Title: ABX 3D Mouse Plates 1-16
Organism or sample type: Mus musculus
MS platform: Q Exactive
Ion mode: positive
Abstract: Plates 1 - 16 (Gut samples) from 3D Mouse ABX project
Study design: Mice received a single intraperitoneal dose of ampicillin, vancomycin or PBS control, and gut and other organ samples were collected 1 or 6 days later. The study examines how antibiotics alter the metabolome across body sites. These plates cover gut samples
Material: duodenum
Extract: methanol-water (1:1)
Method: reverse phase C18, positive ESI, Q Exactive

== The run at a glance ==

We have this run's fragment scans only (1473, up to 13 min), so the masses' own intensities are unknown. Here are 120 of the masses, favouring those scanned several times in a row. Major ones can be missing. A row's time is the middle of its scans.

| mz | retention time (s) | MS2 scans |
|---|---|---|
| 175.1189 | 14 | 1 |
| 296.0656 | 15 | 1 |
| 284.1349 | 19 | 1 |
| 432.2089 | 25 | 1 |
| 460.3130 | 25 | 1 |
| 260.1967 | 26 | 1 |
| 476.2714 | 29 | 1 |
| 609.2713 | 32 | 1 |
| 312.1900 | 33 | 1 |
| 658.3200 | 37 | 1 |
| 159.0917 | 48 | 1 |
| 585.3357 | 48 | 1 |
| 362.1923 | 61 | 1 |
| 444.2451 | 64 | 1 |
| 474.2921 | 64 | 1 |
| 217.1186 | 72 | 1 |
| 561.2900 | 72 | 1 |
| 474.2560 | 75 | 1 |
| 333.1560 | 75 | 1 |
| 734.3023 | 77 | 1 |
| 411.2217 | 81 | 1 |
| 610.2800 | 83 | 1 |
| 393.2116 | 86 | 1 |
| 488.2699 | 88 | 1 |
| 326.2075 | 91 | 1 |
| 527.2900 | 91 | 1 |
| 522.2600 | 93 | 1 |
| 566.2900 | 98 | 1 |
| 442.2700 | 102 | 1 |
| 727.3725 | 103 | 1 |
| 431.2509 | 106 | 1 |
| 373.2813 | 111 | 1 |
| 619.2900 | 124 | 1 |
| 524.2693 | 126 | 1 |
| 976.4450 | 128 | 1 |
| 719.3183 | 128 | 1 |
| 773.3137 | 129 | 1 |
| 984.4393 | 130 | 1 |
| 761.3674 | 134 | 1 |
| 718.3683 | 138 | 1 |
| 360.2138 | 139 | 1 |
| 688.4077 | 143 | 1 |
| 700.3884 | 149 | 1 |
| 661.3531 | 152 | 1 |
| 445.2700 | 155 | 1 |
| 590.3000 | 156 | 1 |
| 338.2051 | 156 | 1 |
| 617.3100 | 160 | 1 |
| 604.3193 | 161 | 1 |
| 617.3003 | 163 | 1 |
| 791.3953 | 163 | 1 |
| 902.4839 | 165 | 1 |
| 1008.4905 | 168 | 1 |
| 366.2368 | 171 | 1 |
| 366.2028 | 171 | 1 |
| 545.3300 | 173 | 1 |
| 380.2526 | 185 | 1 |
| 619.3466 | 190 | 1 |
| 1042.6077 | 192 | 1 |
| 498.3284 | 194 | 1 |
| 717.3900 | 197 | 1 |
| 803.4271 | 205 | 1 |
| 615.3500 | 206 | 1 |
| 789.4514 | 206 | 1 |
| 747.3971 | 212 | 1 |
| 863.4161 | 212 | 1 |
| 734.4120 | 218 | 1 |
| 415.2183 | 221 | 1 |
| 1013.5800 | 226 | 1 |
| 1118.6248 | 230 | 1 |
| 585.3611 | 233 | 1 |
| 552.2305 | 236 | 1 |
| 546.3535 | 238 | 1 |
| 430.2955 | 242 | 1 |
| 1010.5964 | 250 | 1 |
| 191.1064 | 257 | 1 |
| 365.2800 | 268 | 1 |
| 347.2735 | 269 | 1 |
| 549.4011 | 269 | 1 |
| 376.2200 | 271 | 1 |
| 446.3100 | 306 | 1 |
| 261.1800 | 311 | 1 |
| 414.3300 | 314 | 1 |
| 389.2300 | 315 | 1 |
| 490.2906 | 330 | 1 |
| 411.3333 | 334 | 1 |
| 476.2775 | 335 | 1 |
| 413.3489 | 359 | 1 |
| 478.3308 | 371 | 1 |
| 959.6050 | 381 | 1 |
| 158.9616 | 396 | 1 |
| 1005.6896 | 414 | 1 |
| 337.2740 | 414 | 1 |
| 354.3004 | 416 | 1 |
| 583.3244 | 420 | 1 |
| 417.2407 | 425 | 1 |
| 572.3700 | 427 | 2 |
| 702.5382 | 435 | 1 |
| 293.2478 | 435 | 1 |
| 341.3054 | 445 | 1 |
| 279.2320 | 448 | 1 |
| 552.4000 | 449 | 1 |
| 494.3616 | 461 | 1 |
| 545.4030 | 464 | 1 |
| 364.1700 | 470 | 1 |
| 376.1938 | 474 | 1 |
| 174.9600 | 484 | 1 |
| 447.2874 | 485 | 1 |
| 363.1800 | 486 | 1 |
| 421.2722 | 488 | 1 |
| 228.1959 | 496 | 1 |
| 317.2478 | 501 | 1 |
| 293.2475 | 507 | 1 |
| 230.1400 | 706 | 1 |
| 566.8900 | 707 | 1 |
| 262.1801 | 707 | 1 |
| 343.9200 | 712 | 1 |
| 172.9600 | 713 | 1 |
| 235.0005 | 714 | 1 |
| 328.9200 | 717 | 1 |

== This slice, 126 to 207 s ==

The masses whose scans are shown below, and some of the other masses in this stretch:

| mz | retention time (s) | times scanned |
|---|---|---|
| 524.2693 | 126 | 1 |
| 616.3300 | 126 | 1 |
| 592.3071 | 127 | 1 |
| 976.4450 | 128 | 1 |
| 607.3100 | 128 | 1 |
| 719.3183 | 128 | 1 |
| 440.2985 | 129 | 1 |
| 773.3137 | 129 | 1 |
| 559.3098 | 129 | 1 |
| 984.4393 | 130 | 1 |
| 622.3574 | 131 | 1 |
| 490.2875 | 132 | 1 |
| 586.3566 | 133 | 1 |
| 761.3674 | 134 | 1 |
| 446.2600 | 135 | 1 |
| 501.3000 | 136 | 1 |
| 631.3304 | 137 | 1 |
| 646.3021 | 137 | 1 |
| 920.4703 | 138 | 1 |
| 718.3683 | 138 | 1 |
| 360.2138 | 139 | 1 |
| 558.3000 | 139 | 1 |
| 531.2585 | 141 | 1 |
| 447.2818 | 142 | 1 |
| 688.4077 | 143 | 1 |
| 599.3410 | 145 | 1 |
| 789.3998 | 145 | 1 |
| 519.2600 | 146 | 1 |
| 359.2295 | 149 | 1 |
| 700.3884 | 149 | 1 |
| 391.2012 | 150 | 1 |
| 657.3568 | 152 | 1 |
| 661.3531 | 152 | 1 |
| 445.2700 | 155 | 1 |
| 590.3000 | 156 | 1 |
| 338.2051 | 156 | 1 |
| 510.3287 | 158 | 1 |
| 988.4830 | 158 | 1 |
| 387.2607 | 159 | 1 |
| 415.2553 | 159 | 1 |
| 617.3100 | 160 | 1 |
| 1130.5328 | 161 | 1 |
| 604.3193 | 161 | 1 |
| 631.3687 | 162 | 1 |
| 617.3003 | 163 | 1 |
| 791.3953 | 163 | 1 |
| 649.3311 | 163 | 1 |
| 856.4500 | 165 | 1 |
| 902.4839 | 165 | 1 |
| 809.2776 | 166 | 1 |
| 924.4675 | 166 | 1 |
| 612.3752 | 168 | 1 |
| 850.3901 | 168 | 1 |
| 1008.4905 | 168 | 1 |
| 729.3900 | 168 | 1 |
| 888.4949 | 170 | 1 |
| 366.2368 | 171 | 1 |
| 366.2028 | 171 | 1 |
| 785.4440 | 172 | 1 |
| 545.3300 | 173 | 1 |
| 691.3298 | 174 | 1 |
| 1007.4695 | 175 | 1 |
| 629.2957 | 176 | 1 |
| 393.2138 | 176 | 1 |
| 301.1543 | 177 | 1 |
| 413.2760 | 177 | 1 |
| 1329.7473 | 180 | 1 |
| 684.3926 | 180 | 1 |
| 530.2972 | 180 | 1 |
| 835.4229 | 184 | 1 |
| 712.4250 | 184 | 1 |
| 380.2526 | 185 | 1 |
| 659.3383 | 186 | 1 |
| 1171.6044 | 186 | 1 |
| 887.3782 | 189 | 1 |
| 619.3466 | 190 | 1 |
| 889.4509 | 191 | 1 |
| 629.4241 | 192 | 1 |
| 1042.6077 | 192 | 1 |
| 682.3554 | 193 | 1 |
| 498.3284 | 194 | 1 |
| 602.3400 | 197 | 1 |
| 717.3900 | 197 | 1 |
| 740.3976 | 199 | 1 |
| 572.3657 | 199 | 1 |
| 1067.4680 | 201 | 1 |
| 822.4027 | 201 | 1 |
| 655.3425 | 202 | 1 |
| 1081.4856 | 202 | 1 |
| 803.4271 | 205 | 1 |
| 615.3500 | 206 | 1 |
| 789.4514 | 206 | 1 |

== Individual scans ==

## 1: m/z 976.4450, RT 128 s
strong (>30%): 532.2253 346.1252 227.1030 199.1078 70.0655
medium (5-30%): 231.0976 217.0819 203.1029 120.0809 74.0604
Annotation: C41H62N13O15+; most likely C41H61N13O15 as [M+H]+. No structure assigned. A better scan would help confirm this. Confidence 0.72.
Peaks: 70.0655: C4H8N+; 74.0604: C3H8NO+; 120.0809: C8H10N+; 199.1078: C9H15N2O3+; 203.1029: C8H15N2O4+; 217.0819: C8H13N2O5+; 227.1030: C10H15N2O4+; 231.0976: C9H15N2O5+
Ranked candidates for C41H61N13O15 [M+H]+: CC(N)C(=O)NCC(=O)NC(Cc1ccccc1)C(=O)NC(C)C(=O)NCC(=O)NC(CC(=O)O)C(=O)NC(CC(=O)O)C(=O)NC(C)C(=O)N1CCCC1C(=O)NC(CCCN=C(N)N)C(=O)O (0.21); other (0.79)

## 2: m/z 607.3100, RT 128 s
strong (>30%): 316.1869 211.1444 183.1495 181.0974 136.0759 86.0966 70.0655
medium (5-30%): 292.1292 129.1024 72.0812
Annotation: C28H43N6O9+; most likely C28H42N6O9 as [M+H]+. No structure assigned. Confidence 0.88.
Peaks: 70.0655: C4H8N+; 72.0812: C4H10N+; 86.0966: C5H12N+; 136.0759: C8H10NO+; 181.0974: C9H13N2O2+; 183.1495: C10H19N2O+; 211.1444: C11H19N2O2+; 292.1292: C14H18N3O4+; 316.1869: C14H26N3O5+

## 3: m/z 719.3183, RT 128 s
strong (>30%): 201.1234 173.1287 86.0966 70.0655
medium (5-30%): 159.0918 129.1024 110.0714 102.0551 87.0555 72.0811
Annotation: Best ion formula, uncertain: C28H47N8O14+. Confidence 0.69.
Peaks: 70.0655: C4H8N+; 72.0811: C4H10N+; 86.0966: C5H12N+; 87.0555: C3H7N2O+; 102.0551: C4H8NO2+; 110.0714: C5H8N3+; 159.0918: C10H11N2+; 173.1287: C8H17N2O2+; 201.1234: C9H17N2O3+

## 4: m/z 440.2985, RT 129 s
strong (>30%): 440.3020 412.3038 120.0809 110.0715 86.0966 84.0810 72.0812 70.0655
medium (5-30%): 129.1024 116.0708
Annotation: Best ion formula, uncertain: C20H38N7O4+. Another ion of the same compound would help confirm this. Confidence 0.70.
Peaks: 70.0655: C4H8N+; 72.0812: C4H10N+; 84.0810: C5H10N+; 86.0966: C5H12N+; 110.0715: C5H8N3+; 116.0708: C5H10NO2+; 120.0809: C8H10N+; 412.3038: C19H38N7O3+ (loss of CO); 440.3020: precursor

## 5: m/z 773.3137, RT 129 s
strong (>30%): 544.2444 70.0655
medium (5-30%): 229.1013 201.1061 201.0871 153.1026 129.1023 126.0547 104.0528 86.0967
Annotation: Low-mass fragments fit 153.1026 C8H13N2O+, 86.0967 C5H12N+, 70.0655 C4H8N+. Possible markers: 70.0655 (proline immonium). No confident formula. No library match.

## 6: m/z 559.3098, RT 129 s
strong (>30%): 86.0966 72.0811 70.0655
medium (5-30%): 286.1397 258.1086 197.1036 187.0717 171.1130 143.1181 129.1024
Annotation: Best ion formula, uncertain: C24H43N6O9+. Confidence 0.69.
Peaks: 70.0655: C4H8N+; 72.0811: C4H10N+; 86.0966: C5H12N+; 143.1181: C7H15N2O+; 171.1130: C8H15N2O2+; 187.0717: C7H11N2O4+; 197.1036: C8H13N4O2+; 258.1086: C10H16N3O5+; 286.1397: C12H20N3O5+

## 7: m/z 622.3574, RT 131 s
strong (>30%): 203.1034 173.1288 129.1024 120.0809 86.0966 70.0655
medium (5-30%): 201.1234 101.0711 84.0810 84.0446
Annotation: C29H48N7O8+; most likely C29H47N7O8 as [M+H]+. No structure assigned. Confidence 0.91.
Peaks: 70.0655: C4H8N+; 84.0446: C4H6NO+; 84.0810: C5H10N+; 86.0966: C5H12N+; 101.0711: C4H9N2O+; 120.0809: C8H10N+; 173.1288: C8H17N2O2+; 201.1234: C9H17N2O3+
Ranked candidates for C29H47N7O8 [M+H]+: CCC(C)C(NC(=O)C(N)CO)C(=O)NC(Cc1ccccc1)C(=O)NC(CCC(N)=O)C(=O)NC(CCCCN)C(=O)O (in silico) (0.19); other (0.81)

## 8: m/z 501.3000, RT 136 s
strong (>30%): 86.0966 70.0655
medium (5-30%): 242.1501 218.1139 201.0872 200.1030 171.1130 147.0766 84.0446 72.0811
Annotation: Low-mass fragments fit 171.1130 C8H15N2O2+, 147.0766 C5H11N2O3+, 86.0966 C5H12N+, 84.0446 C4H6NO+, 72.0811 C4H10N+, 70.0655 C4H8N+. Possible markers: 86.0966 (leucine or isoleucine immonium), 70.0655 (proline immonium). No confident formula. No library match.

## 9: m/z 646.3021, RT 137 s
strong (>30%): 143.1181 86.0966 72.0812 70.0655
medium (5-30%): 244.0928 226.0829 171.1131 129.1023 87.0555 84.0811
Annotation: Low-mass fragments fit 171.1131 C8H15N2O2+, 143.1181 C7H15N2O+, 87.0555 C3H7N2O+, 86.0966 C5H12N+, 84.0811 C5H10N+, 72.0812 C4H10N+, 70.0655 C4H8N+. Possible markers: 86.0966 (leucine or isoleucine immonium), 84.0811 (lysine or pipecolate immonium), 70.0655 (proline immonium). No confident formula. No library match.

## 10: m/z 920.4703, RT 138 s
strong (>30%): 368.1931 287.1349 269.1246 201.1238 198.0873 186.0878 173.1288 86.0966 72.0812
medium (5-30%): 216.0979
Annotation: Low-mass fragments fit 173.1288 C8H17N2O2+, 86.0966 C5H12N+, 72.0812 C4H10N+. Possible markers: 86.0966 (leucine or isoleucine immonium). No confident formula. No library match.

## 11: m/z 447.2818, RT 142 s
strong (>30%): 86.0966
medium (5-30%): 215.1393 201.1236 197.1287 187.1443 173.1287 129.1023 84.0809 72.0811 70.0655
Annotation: C20H39N4O7+; most likely C20H38N4O7 as [M+H]+. No structure assigned. Confidence 0.85.
Peaks: 70.0655: C4H8N+; 72.0811: C4H10N+; 84.0809: C5H10N+; 86.0966: C5H12N+; 173.1287: C8H17N2O2+; 187.1443: C9H19N2O2+; 197.1287: C10H17N2O2+; 201.1236: C9H17N2O3+; 215.1393: C10H19N2O3+

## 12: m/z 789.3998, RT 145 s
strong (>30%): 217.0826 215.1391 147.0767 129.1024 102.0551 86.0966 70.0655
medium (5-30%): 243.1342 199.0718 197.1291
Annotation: C33H57N8O14+; most likely C33H56N8O14 as [M+H]+. No structure assigned. Confidence 0.92. Class: Polypeptides.
Peaks: 70.0655: C4H8N+; 86.0966: C5H12N+; 102.0551: C4H8NO2+; 147.0767: C5H11N2O3+; 197.1291: C10H17N2O2+; 199.0718: C8H11N2O4+; 215.1391: C10H19N2O3+; 217.0826: C8H13N2O5+; 243.1342: C11H19N2O4+

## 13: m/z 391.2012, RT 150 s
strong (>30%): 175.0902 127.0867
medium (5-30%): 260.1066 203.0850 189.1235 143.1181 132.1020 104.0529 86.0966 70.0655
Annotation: C16H31N4O5S+; most likely C16H30N4O5S as [M+H]+. No structure assigned. Confidence 0.91.
Peaks: 70.0655: C4H8N+; 86.0966: C5H12N+; 104.0529: C4H10NS+; 127.0867: C6H11N2O+; 132.1020: C6H14NO2+; 143.1181: C7H15N2O+; 175.0902: C7H15N2OS+; 189.1235: C8H17N2O3+; 260.1066: C10H18N3O3S+ (loss of C6H13NO2)

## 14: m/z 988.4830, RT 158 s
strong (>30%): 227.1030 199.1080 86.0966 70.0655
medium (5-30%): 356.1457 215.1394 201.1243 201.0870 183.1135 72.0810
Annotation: Low-mass fragments fit 86.0966 C5H12N+, 72.0810 C4H10N+, 70.0655 C4H8N+. Possible markers: 86.0966 (leucine or isoleucine immonium), 70.0655 (proline immonium). No confident formula. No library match.

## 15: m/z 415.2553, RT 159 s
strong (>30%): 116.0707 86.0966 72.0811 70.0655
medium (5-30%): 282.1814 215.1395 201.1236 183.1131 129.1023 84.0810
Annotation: C19H35N4O6+; most likely C19H34N4O6 as [M+H]+. No structure assigned. Confidence 0.96.
Peaks: 70.0655: C4H8N+; 72.0811: C4H10N+; 84.0810: C5H10N+; 86.0966: C5H12N+; 116.0707: C5H10NO2+; 183.1131: C9H15N2O2+; 201.1236: C9H17N2O3+; 215.1395: C10H19N2O3+; 282.1814: C14H24N3O3+ (loss of C5H11NO3)

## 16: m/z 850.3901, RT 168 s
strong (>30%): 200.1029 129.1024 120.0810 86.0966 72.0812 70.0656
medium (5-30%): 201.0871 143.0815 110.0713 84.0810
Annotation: Low-mass fragments fit 143.0815 C6H11N2O2+, 120.0810 C8H10N+, 110.0713 C5H8N3+, 86.0966 C5H12N+, 84.0810 C5H10N+, 72.0812 C4H10N+, 70.0656 C4H8N+. Possible markers: 120.0810 (phenylalanine immonium), 110.0713 (histidine immonium), 86.0966 (leucine or isoleucine immonium). No confident formula. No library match.

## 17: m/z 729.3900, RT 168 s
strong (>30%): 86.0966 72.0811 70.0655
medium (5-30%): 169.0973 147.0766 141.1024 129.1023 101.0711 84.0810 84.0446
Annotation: Low-mass fragments fit 147.0766 C5H11N2O3+, 141.1024 C7H13N2O+, 101.0711 C4H9N2O+, 86.0966 C5H12N+, 84.0810 C5H10N+, 84.0446 C4H6NO+, 72.0811 C4H10N+, 70.0655 C4H8N+. Possible markers: 86.0966 (leucine or isoleucine immonium), 84.0810 (lysine or pipecolate immonium), 70.0655 (proline immonium). No confident formula. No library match.

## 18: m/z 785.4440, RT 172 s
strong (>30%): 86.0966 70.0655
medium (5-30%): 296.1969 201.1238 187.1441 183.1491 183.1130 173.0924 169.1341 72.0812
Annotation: Low-mass fragments fit 173.0924 C7H13N2O3+, 169.1341 C9H17N2O+, 86.0966 C5H12N+, 72.0812 C4H10N+, 70.0655 C4H8N+. Possible markers: 86.0966 (leucine or isoleucine immonium), 70.0655 (proline immonium). No confident formula. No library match.

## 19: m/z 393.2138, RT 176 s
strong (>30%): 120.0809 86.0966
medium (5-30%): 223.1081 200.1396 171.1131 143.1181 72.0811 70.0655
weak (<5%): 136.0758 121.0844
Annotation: C19H29N4O5+; most likely C19H28N4O5 as [M+H]+. No structure assigned. Confidence 0.99.
Peaks: 70.0655: C4H8N+; 72.0811: C4H10N+; 86.0966: C5H12N+; 120.0809: C8H10N+; 136.0758: C8H10NO+; 143.1181: C7H15N2O+; 171.1131: C8H15N2O2+; 200.1396: C9H18N3O2+ (loss of C10H11NO3); 223.1081: C11H15N2O3+ (loss of C8H14N2O2)

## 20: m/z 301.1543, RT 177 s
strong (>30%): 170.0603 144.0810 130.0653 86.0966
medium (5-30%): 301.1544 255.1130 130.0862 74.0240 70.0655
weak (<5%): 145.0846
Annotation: The ion is C17H21N2O3+. Confidence 0.99.
Peaks: 70.0655: C4H8N+; 74.0240: C2H4NO2+; 86.0966: C5H12N+; 130.0653: C9H8N+ (loss of C8H13NO3); 130.0862: C6H12NO2+ (loss of C11H9NO); 144.0810: C10H10N+ (loss of C7H11NO3); 170.0603: C11H8NO+ (loss of C6H13NO2); 255.1130: C15H15N2O2+ (loss of C2H6O); 301.1544: precursor

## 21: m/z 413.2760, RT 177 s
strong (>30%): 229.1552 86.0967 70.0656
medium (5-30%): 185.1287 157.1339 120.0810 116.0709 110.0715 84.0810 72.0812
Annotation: C20H37N4O5+; most likely C20H36N4O5 as [M+H]+. No structure assigned. Confidence 0.98.
Peaks: 70.0656: C4H8N+; 72.0812: C4H10N+; 84.0810: C5H10N+; 86.0967: C5H12N+; 110.0715: C5H8N3+; 116.0709: C5H10NO2+; 120.0810: C8H10N+; 157.1339: C8H17N2O+; 185.1287: C9H17N2O2+; 229.1552: C11H21N2O3+ (loss of C9H16N2O2)

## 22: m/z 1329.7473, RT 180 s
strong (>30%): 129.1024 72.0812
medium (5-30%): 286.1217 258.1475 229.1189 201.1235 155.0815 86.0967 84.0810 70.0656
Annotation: Low-mass fragments fit 86.0967 C5H12N+, 84.0810 C5H10N+, 72.0812 C4H10N+, 70.0656 C4H8N+. Possible markers: 86.0967 (leucine or isoleucine immonium), 84.0810 (lysine or pipecolate immonium). No confident formula. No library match.

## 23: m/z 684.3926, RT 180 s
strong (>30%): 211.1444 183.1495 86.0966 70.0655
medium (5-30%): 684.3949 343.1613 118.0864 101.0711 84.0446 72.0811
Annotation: C31H54N7O10+; most likely C31H53N7O10 as [M+H]+. No structure assigned. Confidence 0.99.
Peaks: 70.0655: C4H8N+; 72.0811: C4H10N+; 84.0446: C4H6NO+; 86.0966: C5H12N+; 101.0711: C4H9N2O+; 118.0864: C5H12NO2+; 183.1495: C10H19N2O+; 211.1444: C11H19N2O2+; 684.3949: precursor

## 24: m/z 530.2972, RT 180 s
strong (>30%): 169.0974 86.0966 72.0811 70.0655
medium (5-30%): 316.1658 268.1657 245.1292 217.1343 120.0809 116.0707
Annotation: C27H40N5O6+; most likely C27H39N5O6 as [M+H]+. No structure assigned. Confidence 0.94.
Peaks: 70.0655: C4H8N+; 72.0811: C4H10N+; 86.0966: C5H12N+; 116.0707: C5H10NO2+; 120.0809: C8H10N+; 169.0974: C8H13N2O2+; 217.1343: C13H17N2O+; 245.1292: C14H17N2O2+; 268.1657: C13H22N3O3+; 316.1658: C17H22N3O3+
Ranked candidates for C27H39N5O6 [M+H]+: CC(NC(=O)C1CCCN1C(=O)C(N)Cc1ccccc1)C(=O)NC(C(=O)N1CCCC1C(=O)O)C(C)C (in silico) (0.13); other (0.87)

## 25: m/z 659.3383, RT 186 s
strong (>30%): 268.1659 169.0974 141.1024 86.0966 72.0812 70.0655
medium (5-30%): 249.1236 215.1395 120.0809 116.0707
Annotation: C32H47N6O9+; most likely C32H46N6O9 as [M+H]+. No structure assigned. Confidence 0.94.
Peaks: 70.0655: C4H8N+; 72.0812: C4H10N+; 86.0966: C5H12N+; 116.0707: C5H10NO2+; 120.0809: C8H10N+; 141.1024: C7H13N2O+; 169.0974: C8H13N2O2+; 215.1395: C10H19N2O3+; 249.1236: C13H17N2O3+; 268.1659: C13H22N3O3+

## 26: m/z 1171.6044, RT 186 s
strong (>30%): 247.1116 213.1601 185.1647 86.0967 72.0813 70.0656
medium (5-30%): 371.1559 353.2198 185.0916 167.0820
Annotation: C52H87N10O20+; most likely C26H43N5O10 as [2M+H]+. No structure assigned. Another ion of the same compound would help confirm this. Confidence 0.80.
Peaks: 70.0656: C4H8N+; 72.0813: C4H10N+; 86.0967: C5H12N+; 167.0820: C8H11N2O2+; 185.0916: C8H13N2O3+; 185.1647: C10H21N2O+; 213.1601: C11H21N2O2+

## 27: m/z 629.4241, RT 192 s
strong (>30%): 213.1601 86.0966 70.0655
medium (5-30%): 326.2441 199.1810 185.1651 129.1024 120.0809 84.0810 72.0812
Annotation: Low-mass fragments fit 120.0809 C8H10N+, 86.0966 C5H12N+, 84.0810 C5H10N+, 72.0812 C4H10N+, 70.0655 C4H8N+. Possible markers: 86.0966 (leucine or isoleucine immonium), 84.0810 (lysine or pipecolate immonium), 70.0655 (proline immonium). No confident formula. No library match.

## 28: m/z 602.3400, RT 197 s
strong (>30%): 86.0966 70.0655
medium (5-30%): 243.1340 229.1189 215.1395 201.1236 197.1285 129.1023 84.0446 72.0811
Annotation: Best ion formula, uncertain: C27H48N5O10+. Confidence 0.59.
Peaks: 70.0655: C4H8N+; 72.0811: C4H10N+; 84.0446: C4H6NO+; 86.0966: C5H12N+; 197.1285: C10H17N2O2+; 201.1236: C9H17N2O3+; 215.1395: C10H19N2O3+; 229.1189: C10H17N2O4+; 243.1340: C11H19N2O4+

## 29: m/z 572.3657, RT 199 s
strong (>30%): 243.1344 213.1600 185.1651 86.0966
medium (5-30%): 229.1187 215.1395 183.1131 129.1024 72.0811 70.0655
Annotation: C27H50N5O8+; most likely C27H49N5O8 as [M+H]+. No structure assigned. Confidence 0.97. Class: Carboxylic acids and derivatives.
Peaks: 70.0655: C4H8N+; 72.0811: C4H10N+; 86.0966: C5H12N+; 183.1131: C9H15N2O2+; 185.1651: C10H21N2O+; 213.1600: C11H21N2O2+; 215.1395: C10H19N2O3+; 229.1187: C10H17N2O4+; 243.1344: C11H19N2O4+

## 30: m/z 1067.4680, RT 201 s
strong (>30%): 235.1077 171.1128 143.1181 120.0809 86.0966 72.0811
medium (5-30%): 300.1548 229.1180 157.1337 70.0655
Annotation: Low-mass fragments fit 157.1337 C8H17N2O+, 143.1181 C7H15N2O+, 120.0809 C8H10N+, 86.0966 C5H12N+, 72.0811 C4H10N+, 70.0655 C4H8N+. Possible markers: 120.0809 (phenylalanine immonium), 86.0966 (leucine or isoleucine immonium), 70.0655 (proline immonium). No confident formula. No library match.

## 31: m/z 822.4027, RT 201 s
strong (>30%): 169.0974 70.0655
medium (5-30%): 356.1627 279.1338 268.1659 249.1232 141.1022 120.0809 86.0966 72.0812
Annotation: C41H56N7O11+; most likely C41H55N7O11 as [M+H]+. No structure assigned. Confidence 0.95.
Peaks: 70.0655: C4H8N+; 72.0812: C4H10N+; 86.0966: C5H12N+; 120.0809: C8H10N+; 141.1022: C7H13N2O+; 169.0974: C8H13N2O2+; 249.1232: C13H17N2O3+; 268.1659: C13H22N3O3+; 279.1338: C14H19N2O4+

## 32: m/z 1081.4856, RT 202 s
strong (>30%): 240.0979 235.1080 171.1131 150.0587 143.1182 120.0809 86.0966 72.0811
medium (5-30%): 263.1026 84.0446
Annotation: Low-mass fragments fit 171.1131 C8H15N2O2+, 143.1182 C7H15N2O+, 120.0809 C8H10N+, 86.0966 C5H12N+, 84.0446 C4H6NO+, 72.0811 C4H10N+. Possible markers: 120.0809 (phenylalanine immonium), 86.0966 (leucine or isoleucine immonium), 84.0446 (glutamate or glutamine fragment). No confident formula. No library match.

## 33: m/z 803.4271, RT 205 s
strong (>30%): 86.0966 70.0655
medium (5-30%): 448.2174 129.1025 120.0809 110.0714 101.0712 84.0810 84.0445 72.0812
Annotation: Low-mass fragments fit 120.0809 C8H10N+, 110.0714 C5H8N3+, 101.0712 C4H9N2O+, 86.0966 C5H12N+, 84.0810 C5H10N+, 84.0445 C4H6NO+, 72.0812 C4H10N+, 70.0655 C4H8N+. Possible markers: 120.0809 (phenylalanine immonium), 86.0966 (leucine or isoleucine immonium), 70.0655 (proline immonium). No confident formula. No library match.

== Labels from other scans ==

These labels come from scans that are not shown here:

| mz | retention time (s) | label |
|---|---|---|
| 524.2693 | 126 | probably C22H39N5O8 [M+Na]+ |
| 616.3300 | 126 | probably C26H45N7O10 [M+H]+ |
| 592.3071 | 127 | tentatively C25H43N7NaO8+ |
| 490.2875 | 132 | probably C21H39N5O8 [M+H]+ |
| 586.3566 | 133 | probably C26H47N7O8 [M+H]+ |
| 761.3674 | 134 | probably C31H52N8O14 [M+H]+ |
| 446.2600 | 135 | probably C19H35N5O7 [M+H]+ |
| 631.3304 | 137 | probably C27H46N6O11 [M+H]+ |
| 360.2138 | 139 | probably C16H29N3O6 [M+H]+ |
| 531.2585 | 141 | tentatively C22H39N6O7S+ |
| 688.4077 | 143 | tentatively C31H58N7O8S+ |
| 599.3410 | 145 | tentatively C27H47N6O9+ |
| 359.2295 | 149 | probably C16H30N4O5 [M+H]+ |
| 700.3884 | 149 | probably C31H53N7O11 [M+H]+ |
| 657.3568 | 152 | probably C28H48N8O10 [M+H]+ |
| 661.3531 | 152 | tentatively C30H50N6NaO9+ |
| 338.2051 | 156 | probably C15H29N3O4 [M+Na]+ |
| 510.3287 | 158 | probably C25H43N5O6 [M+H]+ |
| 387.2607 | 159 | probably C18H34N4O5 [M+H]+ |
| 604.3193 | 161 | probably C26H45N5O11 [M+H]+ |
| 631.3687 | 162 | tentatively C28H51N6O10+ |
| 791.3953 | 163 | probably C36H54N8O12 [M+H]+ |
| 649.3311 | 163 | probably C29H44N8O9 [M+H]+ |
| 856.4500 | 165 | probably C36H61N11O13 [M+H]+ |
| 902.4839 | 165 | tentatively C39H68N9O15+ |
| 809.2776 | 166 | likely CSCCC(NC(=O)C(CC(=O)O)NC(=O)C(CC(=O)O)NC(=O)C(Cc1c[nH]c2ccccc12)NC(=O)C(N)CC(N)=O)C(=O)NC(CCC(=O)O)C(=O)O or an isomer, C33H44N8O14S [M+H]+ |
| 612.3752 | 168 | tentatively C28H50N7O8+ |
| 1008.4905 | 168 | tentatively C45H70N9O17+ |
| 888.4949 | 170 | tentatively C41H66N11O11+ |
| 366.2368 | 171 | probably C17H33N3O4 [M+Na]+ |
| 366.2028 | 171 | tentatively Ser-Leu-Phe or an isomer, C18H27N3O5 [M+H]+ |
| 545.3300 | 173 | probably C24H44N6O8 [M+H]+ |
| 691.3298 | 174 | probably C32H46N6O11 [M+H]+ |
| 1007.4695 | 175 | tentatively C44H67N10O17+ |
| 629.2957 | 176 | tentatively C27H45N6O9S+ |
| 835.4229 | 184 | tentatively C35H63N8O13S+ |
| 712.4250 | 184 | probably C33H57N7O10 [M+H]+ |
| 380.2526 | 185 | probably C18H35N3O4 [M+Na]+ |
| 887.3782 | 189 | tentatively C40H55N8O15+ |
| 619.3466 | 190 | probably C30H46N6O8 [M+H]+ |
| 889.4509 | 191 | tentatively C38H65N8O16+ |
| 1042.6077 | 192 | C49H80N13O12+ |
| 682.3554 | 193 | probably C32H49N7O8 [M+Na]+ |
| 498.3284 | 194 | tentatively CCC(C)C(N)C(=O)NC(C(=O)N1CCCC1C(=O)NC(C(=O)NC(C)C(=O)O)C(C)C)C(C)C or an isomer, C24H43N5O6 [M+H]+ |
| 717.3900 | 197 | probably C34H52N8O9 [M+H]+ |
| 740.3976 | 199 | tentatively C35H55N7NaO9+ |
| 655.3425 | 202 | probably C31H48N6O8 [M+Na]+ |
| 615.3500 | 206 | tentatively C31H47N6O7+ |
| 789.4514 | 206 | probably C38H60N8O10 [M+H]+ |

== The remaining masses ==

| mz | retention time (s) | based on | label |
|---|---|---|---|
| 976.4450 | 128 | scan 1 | probably C41H61N13O15 [M+H]+ |
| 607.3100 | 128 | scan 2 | probably C28H42N6O9 [M+H]+ |
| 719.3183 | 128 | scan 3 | tentatively C28H47N8O14+ |
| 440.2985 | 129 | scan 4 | tentatively C20H38N7O4+ |
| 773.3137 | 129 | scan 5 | unlabelled |
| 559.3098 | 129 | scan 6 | tentatively C24H43N6O9+ |
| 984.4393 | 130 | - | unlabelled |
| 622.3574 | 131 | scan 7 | probably C29H47N7O8 [M+H]+ |
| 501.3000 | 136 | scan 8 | unlabelled |
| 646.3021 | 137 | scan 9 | unlabelled |
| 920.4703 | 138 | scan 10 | unlabelled |
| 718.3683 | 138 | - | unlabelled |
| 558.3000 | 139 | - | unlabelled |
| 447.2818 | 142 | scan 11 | probably C20H38N4O7 [M+H]+ |
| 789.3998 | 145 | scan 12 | probably C33H56N8O14 [M+H]+ |
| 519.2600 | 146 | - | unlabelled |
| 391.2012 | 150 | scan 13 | probably C16H30N4O5S [M+H]+ |
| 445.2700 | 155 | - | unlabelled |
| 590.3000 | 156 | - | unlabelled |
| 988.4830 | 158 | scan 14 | unlabelled |
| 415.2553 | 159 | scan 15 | probably C19H34N4O6 [M+H]+ |
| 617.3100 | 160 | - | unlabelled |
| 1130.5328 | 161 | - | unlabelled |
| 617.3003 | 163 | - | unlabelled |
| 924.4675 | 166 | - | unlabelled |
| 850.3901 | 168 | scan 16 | unlabelled |
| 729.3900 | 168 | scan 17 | unlabelled |
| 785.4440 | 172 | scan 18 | unlabelled |
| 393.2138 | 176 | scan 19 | probably C19H28N4O5 [M+H]+ |
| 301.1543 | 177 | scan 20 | C17H21N2O3+ |
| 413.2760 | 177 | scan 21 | probably C20H36N4O5 [M+H]+ |
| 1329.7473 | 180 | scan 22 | unlabelled |
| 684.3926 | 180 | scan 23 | probably C31H53N7O10 [M+H]+ |
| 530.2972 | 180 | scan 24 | probably C27H39N5O6 [M+H]+ |
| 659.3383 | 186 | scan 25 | probably C32H46N6O9 [M+H]+ |
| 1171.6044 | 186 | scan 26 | probably C26H43N5O10 [2M+H]+ |
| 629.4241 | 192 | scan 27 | unlabelled |
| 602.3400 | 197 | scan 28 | tentatively C27H48N5O10+ |
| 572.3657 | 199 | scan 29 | probably C27H49N5O8 [M+H]+ |
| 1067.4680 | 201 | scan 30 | unlabelled |
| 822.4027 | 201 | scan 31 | probably C41H55N7O11 [M+H]+ |
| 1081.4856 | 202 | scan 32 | unlabelled |
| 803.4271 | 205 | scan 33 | unlabelled |